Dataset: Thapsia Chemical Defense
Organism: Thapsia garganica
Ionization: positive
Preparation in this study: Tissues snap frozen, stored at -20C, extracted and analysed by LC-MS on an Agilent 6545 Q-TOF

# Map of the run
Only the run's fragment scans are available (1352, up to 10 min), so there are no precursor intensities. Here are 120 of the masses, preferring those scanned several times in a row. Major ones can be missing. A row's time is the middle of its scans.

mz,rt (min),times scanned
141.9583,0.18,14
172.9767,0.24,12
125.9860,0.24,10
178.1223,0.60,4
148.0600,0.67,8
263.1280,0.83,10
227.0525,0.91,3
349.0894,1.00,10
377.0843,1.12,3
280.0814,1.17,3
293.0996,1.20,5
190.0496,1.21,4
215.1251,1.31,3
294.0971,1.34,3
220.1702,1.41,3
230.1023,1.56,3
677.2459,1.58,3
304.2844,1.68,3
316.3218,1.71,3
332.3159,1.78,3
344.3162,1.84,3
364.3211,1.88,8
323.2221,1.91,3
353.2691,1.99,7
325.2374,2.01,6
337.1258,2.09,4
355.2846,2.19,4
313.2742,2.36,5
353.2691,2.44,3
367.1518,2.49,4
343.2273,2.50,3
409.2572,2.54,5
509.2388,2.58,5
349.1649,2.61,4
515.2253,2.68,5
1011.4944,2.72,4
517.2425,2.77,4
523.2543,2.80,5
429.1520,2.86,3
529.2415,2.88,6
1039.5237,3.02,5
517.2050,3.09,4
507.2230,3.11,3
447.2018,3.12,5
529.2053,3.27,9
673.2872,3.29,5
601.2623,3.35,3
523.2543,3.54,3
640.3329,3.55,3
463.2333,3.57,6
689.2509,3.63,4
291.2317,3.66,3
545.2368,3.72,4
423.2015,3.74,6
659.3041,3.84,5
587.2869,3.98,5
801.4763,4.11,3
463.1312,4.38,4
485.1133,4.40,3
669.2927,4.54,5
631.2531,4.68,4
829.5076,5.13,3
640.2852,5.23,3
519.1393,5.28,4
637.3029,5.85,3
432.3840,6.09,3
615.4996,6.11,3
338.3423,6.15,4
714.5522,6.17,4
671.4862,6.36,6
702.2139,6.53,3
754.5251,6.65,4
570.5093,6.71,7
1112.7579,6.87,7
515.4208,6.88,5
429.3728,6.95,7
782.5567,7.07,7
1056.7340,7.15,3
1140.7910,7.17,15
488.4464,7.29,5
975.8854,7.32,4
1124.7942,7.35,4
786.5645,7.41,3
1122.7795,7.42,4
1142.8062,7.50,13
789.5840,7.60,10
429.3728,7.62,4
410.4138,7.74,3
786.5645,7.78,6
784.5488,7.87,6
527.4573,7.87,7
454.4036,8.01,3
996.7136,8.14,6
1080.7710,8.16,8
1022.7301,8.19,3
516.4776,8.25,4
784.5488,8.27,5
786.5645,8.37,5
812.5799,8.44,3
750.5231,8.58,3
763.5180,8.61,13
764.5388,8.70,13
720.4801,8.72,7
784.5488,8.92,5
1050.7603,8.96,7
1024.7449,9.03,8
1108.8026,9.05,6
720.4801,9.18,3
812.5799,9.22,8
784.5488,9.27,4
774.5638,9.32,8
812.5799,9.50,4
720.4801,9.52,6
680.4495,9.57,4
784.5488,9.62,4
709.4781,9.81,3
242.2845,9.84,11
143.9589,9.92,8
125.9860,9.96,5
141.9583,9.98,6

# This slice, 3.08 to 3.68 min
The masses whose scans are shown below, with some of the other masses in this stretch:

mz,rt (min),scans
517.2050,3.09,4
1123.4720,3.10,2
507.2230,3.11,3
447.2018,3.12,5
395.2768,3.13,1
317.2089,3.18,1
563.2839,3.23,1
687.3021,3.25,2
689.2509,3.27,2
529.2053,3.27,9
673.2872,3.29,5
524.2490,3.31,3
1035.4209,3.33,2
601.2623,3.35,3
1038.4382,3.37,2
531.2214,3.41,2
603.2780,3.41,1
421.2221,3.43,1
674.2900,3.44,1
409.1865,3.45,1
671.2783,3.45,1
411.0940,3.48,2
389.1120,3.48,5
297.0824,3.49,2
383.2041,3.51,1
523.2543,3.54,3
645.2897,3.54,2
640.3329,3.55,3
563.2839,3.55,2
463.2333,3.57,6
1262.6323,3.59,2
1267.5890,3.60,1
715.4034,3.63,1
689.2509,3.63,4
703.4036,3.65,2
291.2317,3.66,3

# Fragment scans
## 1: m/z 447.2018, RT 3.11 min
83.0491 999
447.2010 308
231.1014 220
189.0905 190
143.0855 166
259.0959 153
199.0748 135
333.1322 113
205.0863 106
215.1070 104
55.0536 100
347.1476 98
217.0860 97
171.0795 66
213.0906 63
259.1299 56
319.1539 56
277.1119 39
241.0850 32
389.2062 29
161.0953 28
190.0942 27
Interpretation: Likely formula C24H30O8 ([M+H]+, ion C24H31O8+).

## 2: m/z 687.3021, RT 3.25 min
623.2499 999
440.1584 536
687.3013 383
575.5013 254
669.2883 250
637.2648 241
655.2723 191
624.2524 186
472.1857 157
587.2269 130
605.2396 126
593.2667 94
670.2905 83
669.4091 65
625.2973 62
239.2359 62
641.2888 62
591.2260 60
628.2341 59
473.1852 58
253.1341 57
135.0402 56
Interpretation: Likely formula C37H42N4O9 ([M+H]+, ion C37H43N4O9+). Likely class: Tetrapyrroles and derivatives.

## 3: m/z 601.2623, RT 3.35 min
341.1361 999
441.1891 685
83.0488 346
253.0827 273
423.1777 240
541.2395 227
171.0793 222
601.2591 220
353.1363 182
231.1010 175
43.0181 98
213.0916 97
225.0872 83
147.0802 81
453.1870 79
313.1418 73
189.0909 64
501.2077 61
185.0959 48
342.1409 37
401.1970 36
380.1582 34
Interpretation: Assigned product ions: 423.1777 C23H28NaO6+, 253.0827 C14H14NaO3+, 231.1010 C14H15O3+, 171.0793 C12H11O+, 83.0488 C5H7O+, 43.0181 C2H3O+. Likely formula C30H42O11 ([M+Na]+, ion C30H42NaO11+).

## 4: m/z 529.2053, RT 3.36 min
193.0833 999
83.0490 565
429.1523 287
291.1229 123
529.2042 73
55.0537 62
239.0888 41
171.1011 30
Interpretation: Assigned product ions: 193.0833 C9H14NaO3+, 83.0490 C5H7O+. Likely Neohelmanthicin A, CC=C(C)C(=O)OC(c1cc(OC)c2c(c1)OCO2)C(C)OC(=O)C(C)(O)C(C)OC(=O)C(C)=CC (C26H34O10, [M+Na]+).
Structure candidates for C26H34O10 [M+Na]+, most likely first:
Neohelmanthicin A, CC=C(C)C(=O)OC(c1cc(OC)c2c(c1)OCO2)C(C)OC(=O)C(C)(O)C(C)OC(=O)C(C)=CC, p=0.73
CC=C(C)C(=O)OC(c1cc(OC)c2c(c1)OCO2)C(C)OC(=O)C(C)(OC(=O)C(C)=CC)C(C)O, p=0.03
not listed, p=0.24

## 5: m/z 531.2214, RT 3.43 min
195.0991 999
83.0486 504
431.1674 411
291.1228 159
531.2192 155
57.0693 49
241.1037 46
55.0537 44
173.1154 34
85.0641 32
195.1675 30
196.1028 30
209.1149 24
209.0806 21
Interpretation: Tentatively CC=C(C)C(=O)OC(c1cc(OC)c2c(c1)OCO2)C(C)OC(=O)C(C)(O)C(C)OC(=O)CC(C)C or a related isomer (C26H36O10, [M+Na]+). Likely class: Benzodioxoles.
Structure candidates for C26H36O10 [M+Na]+, most likely first:
CC=C(C)C(=O)OC(c1cc(OC)c2c(c1)OCO2)C(C)OC(=O)C(C)(O)C(C)OC(=O)CC(C)C, p=0.37
CC=C(C)C(=O)OC(c1cc(OC)c2c(c1)OCO2)C(C)OC(=O)C(C)(O)C(C)OC(=O)C(C)CC, p=0.26
COc1cc(C(OC(=O)C=C(C)C)C(C)OC(=O)C(C)(O)C(C)OC(=O)CC(C)C)cc2c1OCO2, p=0.07
not listed, p=0.30

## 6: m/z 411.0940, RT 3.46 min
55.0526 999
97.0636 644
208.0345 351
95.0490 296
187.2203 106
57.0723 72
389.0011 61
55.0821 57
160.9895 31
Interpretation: Likely siloxane background ion. This scan alone may not settle the call.

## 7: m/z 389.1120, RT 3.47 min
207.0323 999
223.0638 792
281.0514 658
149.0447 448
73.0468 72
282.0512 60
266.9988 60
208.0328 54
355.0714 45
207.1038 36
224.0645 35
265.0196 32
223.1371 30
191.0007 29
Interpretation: Likely siloxane background ion.

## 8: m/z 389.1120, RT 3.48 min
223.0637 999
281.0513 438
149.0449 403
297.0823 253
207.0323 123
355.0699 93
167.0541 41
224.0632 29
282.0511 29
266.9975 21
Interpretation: Likely siloxane background ion.

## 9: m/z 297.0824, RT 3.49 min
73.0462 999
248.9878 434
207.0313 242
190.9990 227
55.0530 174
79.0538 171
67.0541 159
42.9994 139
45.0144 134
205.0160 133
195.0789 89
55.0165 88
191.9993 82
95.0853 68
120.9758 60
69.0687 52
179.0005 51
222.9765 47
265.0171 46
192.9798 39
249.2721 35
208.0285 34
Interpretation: Likely siloxane background ion.

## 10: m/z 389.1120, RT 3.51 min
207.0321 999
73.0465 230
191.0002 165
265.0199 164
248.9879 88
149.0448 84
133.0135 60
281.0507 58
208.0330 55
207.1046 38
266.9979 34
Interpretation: Likely siloxane background ion.

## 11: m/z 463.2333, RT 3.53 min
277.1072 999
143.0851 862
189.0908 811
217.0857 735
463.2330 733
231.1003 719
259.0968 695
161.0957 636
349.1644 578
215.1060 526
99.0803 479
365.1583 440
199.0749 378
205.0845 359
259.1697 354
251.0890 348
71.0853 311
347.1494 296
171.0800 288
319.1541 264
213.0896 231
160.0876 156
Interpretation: Best ion formula, uncertain: C25H35O8+. This scan alone may not settle the call.

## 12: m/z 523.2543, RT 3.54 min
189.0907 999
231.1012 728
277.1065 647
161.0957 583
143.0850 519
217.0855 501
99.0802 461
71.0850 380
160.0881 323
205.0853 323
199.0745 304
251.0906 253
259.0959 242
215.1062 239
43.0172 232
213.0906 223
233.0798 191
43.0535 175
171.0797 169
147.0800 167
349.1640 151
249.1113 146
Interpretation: Assigned ions: 277.1065 C15H17O5+, 231.1012 C14H15O3+, 189.0907 C12H13O2+, 161.0957 C11H13O+. Likely formula C27H38O10 ([M+H]+, ion C27H39O10+).

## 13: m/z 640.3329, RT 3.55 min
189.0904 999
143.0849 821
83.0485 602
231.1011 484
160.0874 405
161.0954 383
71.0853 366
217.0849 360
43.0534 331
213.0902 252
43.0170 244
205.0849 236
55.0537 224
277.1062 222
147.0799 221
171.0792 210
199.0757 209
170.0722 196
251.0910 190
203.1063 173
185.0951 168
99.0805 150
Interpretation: Fragments: 231.1011 C14H15O3+, 189.0904 C12H13O2+, 143.0849 C11H11+, 83.0485 C5H7O+. Tentatively thapsigargicin, CC=C(C)C(=O)OC1C(C)=C2C(C1OC(=O)CCCCC)C(C)(OC(C)=O)CC(OC(=O)CCC)C1(O)C2OC(=O)C1(C)O or a related isomer (C32H46O12, [M+NH4]+).
Structure candidates for C32H46O12 [M+NH4]+, most likely first:
thapsigargicin, CC=C(C)C(=O)OC1C(C)=C2C(C1OC(=O)CCCCC)C(C)(OC(C)=O)CC(OC(=O)CCC)C1(O)C2OC(=O)C1(C)O, p=0.38
CC=C(C)C(=O)OC1C(C)=C2C(C1OC(=O)CCCC)C(C)(OC(C)=O)CC(OC(=O)C(C)CC)C1(O)C2OC(=O)C1(C)O, p=0.07
not listed, p=0.55

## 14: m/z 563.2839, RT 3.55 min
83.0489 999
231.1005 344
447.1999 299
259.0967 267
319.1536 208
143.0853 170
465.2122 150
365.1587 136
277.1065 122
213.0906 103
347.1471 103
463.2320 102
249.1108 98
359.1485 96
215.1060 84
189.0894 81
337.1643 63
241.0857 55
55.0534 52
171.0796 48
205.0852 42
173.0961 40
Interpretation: Likely formula C30H42O10 ([M+H]+, ion C30H43O10+). This scan alone may not settle the call.

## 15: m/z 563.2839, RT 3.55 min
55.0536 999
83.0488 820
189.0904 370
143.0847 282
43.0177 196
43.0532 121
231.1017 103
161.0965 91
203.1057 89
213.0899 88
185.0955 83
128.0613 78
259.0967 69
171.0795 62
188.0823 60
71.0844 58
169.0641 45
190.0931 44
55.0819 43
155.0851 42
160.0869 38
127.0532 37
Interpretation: Best ion formula, uncertain: C30H43O10+.

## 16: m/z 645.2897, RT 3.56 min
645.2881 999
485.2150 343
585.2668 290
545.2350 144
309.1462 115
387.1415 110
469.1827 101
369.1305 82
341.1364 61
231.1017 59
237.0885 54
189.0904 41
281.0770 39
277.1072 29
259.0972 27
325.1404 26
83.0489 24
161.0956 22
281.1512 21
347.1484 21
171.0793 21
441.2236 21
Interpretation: Appears at about the same time as scan 13, and the two masses fit one molecule, C32H46O12, as [M+NH4]+ there and [M+Na]+ here. That would make the ion C32H46NaO12+.
Structure candidates for C32H46O12 [M+Na]+, most likely first:
thapsigargicin, CC=C(C)C(=O)OC1C(C)=C2C(C1OC(=O)CCCCC)C(C)(OC(C)=O)CC(OC(=O)CCC)C1(O)C2OC(=O)C1(C)O, p=0.43
CC=C(C)C(=O)OC1C(C)=C2C(C1OC(=O)CCCCCCC)C(C)(OC(C)=O)CC(OC(C)=O)C1(O)C2OC(=O)C1(C)O, p=0.08
CC=C(C)C(=O)OC1C(C)=C2C(C1OC(=O)CCCC)C(C)(OC(C)=O)CC(OC(=O)C(C)CC)C1(O)C2OC(=O)C1(C)O, p=0.05
not listed, p=0.44

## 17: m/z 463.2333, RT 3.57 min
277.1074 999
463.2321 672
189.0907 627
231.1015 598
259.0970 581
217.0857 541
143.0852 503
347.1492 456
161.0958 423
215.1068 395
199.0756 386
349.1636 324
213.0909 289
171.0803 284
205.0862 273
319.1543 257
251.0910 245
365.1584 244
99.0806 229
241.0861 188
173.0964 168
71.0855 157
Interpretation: Best ion formula, uncertain: C25H35O8+. This scan alone may not settle the call.

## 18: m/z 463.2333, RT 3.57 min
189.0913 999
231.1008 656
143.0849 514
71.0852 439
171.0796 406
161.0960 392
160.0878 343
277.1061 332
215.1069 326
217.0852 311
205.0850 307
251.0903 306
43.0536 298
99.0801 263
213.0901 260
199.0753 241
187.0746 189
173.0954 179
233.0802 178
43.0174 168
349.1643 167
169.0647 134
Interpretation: Best ion formula, uncertain: C25H35O8+. This scan alone may not settle the call.

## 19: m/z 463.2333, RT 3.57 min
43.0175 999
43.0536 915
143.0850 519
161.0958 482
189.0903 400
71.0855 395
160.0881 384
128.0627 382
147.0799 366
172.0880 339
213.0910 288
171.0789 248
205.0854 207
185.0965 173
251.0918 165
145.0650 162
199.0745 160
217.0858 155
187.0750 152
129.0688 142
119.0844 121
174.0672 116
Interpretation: Best ion formula, uncertain: C25H35O8+. This scan alone may not settle the call.

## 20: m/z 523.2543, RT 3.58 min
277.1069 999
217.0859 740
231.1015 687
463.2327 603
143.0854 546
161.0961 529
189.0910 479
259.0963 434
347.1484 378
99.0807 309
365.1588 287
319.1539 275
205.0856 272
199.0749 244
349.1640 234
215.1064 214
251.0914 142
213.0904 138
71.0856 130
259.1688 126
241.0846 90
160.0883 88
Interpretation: Mass differences fit C2H4O2 to 463.2327. Fragments: 463.2327 C25H35O8+, 277.1069 C15H17O5+, 231.1015 C14H15O3+, 217.0859 C13H13O3+, 161.0961 C11H13O+, 143.0854 C11H11+. Likely formula C27H38O10 ([M+H]+, ion C27H39O10+).

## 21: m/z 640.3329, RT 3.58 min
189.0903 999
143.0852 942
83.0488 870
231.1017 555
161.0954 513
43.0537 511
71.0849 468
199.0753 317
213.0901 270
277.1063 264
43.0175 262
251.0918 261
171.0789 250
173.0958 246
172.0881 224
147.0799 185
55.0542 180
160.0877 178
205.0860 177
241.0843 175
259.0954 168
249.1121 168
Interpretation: Tentatively thapsigargicin, CC=C(C)C(=O)OC1C(C)=C2C(C1OC(=O)CCCCC)C(C)(OC(C)=O)CC(OC(=O)CCC)C1(O)C2OC(=O)C1(C)O or a related isomer (C32H46O12, [M+NH4]+).
Structure candidates for C32H46O12 [M+NH4]+, most likely first:
thapsigargicin, CC=C(C)C(=O)OC1C(C)=C2C(C1OC(=O)CCCCC)C(C)(OC(C)=O)CC(OC(=O)CCC)C1(O)C2OC(=O)C1(C)O, p=0.38
CC=C(C)C(=O)OC1C(C)=C2C(C1OC(=O)CCCC)C(C)(OC(C)=O)CC(OC(=O)C(C)CC)C1(O)C2OC(=O)C1(C)O, p=0.07
not listed, p=0.55

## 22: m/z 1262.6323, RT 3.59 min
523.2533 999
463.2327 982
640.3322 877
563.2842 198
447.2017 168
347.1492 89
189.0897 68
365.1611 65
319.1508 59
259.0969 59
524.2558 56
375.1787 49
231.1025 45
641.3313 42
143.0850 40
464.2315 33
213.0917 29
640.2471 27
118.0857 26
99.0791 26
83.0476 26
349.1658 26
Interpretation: Elutes with scan 13, and together they fit one molecule, C32H46O12, as [M+NH4]+ there and [2M+NH4]+ here. That would make the ion C64H96NO24+.

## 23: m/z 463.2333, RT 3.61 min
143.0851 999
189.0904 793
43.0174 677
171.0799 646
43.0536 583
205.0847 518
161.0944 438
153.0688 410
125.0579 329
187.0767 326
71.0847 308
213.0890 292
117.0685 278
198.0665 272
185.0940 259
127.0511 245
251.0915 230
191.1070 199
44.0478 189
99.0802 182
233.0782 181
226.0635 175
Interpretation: Best ion formula, uncertain: C25H35O8+. This scan alone may not settle the call.

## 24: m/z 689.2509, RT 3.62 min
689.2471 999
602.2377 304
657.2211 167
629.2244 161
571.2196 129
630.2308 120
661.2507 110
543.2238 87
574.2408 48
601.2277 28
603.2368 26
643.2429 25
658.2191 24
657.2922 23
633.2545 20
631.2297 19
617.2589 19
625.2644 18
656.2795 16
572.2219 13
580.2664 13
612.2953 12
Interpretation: Mass differences fit CO to 661.2507, CH4O to 657.2211, C2H4O2 to 629.2244. Candidate ion formulas, none certain: C38H38N2NaO9+ 0.09.

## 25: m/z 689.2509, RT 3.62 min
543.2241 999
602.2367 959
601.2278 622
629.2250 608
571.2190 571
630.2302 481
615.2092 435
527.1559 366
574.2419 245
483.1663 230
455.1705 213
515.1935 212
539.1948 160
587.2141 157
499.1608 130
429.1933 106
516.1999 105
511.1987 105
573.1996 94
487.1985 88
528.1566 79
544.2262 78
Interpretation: Mass differences fit C2H4O2 to 629.2250. Candidate ion formulas, none certain: C27H45O20+ 0.37.

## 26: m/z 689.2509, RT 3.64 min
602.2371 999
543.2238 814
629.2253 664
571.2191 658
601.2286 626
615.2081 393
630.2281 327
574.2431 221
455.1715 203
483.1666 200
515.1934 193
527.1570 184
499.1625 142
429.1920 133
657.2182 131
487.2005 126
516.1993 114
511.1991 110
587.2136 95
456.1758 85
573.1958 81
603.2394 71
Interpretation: Mass differences fit C2H4O2 to 629.2253. Candidate ion formulas, none certain: C38H38N2NaO9+ 0.08.

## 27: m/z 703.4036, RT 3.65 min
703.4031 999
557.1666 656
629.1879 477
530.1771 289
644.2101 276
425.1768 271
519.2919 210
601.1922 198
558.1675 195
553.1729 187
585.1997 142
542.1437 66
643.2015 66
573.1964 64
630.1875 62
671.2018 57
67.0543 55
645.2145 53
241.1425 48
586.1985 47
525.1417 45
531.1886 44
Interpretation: Peaks explained: 241.1425 C13H21O4+, 67.0543 C5H7+. Best ion formula, uncertain: C37H60NaO11+. Much of the strong signal is not assigned to this ion.

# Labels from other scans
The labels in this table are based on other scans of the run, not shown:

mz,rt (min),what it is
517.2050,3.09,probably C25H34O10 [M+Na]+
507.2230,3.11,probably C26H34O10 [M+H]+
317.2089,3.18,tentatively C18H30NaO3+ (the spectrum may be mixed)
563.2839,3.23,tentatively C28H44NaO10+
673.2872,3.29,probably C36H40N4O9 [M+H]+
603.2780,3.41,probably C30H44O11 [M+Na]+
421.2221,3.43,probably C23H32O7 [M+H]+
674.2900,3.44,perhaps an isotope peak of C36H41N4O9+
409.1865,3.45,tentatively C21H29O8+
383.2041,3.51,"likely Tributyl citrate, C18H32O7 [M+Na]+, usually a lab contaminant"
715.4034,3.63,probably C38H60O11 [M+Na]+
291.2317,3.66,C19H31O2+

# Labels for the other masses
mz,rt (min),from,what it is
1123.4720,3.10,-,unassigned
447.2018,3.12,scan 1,probably C24H30O8 [M+H]+
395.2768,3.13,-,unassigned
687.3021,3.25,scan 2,probably C37H42N4O9 [M+H]+
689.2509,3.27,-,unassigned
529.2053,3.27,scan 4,"likely Neohelmanthicin A, C26H34O10 [M+Na]+"
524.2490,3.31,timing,probably [M+NH4]+ of the molecule that gives 529.2053 (likely Neohelmanthicin A)
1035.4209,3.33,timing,probably [2M+Na]+ of the molecule that gives 529.2053 (likely Neohelmanthicin A)
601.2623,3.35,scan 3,probably C30H42O11 [M+Na]+
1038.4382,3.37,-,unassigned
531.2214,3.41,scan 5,"tentatively CC=C(C)C(=O)OC(c1cc(OC)c2c(c1)OCO2)C(C)OC(=O)C(C)(O)C(C)OC(=O)CC(C)C or an isomer, C26H36O10 [M+Na]+"
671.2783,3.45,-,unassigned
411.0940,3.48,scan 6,probably a siloxane background ion
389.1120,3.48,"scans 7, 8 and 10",probably a siloxane background ion
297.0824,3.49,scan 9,probably a siloxane background ion
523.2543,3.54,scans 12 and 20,probably C27H38O10 [M+H]+
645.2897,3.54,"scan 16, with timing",probably [M+Na]+ of the molecule that gives 640.3329 (tentatively thapsigargicin or an isomer)
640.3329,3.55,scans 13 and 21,"tentatively thapsigargicin or an isomer, C32H46O12 [M+NH4]+"
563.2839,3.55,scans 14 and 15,probably C30H42O10 [M+H]+
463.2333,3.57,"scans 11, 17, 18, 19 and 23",tentatively C25H35O8+
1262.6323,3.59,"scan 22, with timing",probably [2M+NH4]+ of the molecule that gives 640.3329 (tentatively thapsigargicin or an isomer)
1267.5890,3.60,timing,probably [2M+Na]+ of the molecule that gives 640.3329 (tentatively thapsigargicin or an isomer)
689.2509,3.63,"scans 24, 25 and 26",unassigned
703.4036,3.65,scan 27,tentatively C37H60NaO11+ (the spectrum may be mixed)

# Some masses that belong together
- At 3.27 min, 3 masses probably come from one molecule, likely Neohelmanthicin A (C26H34O10): 529.2053 [M+Na]+, 524.2490 [M+NH4]+ and 1035.4209 [2M+Na]+.
- At 3.55 min, 4 masses probably come from one molecule, tentatively thapsigargicin or an isomer (C32H46O12): 640.3329 [M+NH4]+, 645.2897 [M+Na]+, 1267.5890 [2M+Na]+ and 1262.6323 [2M+NH4]+.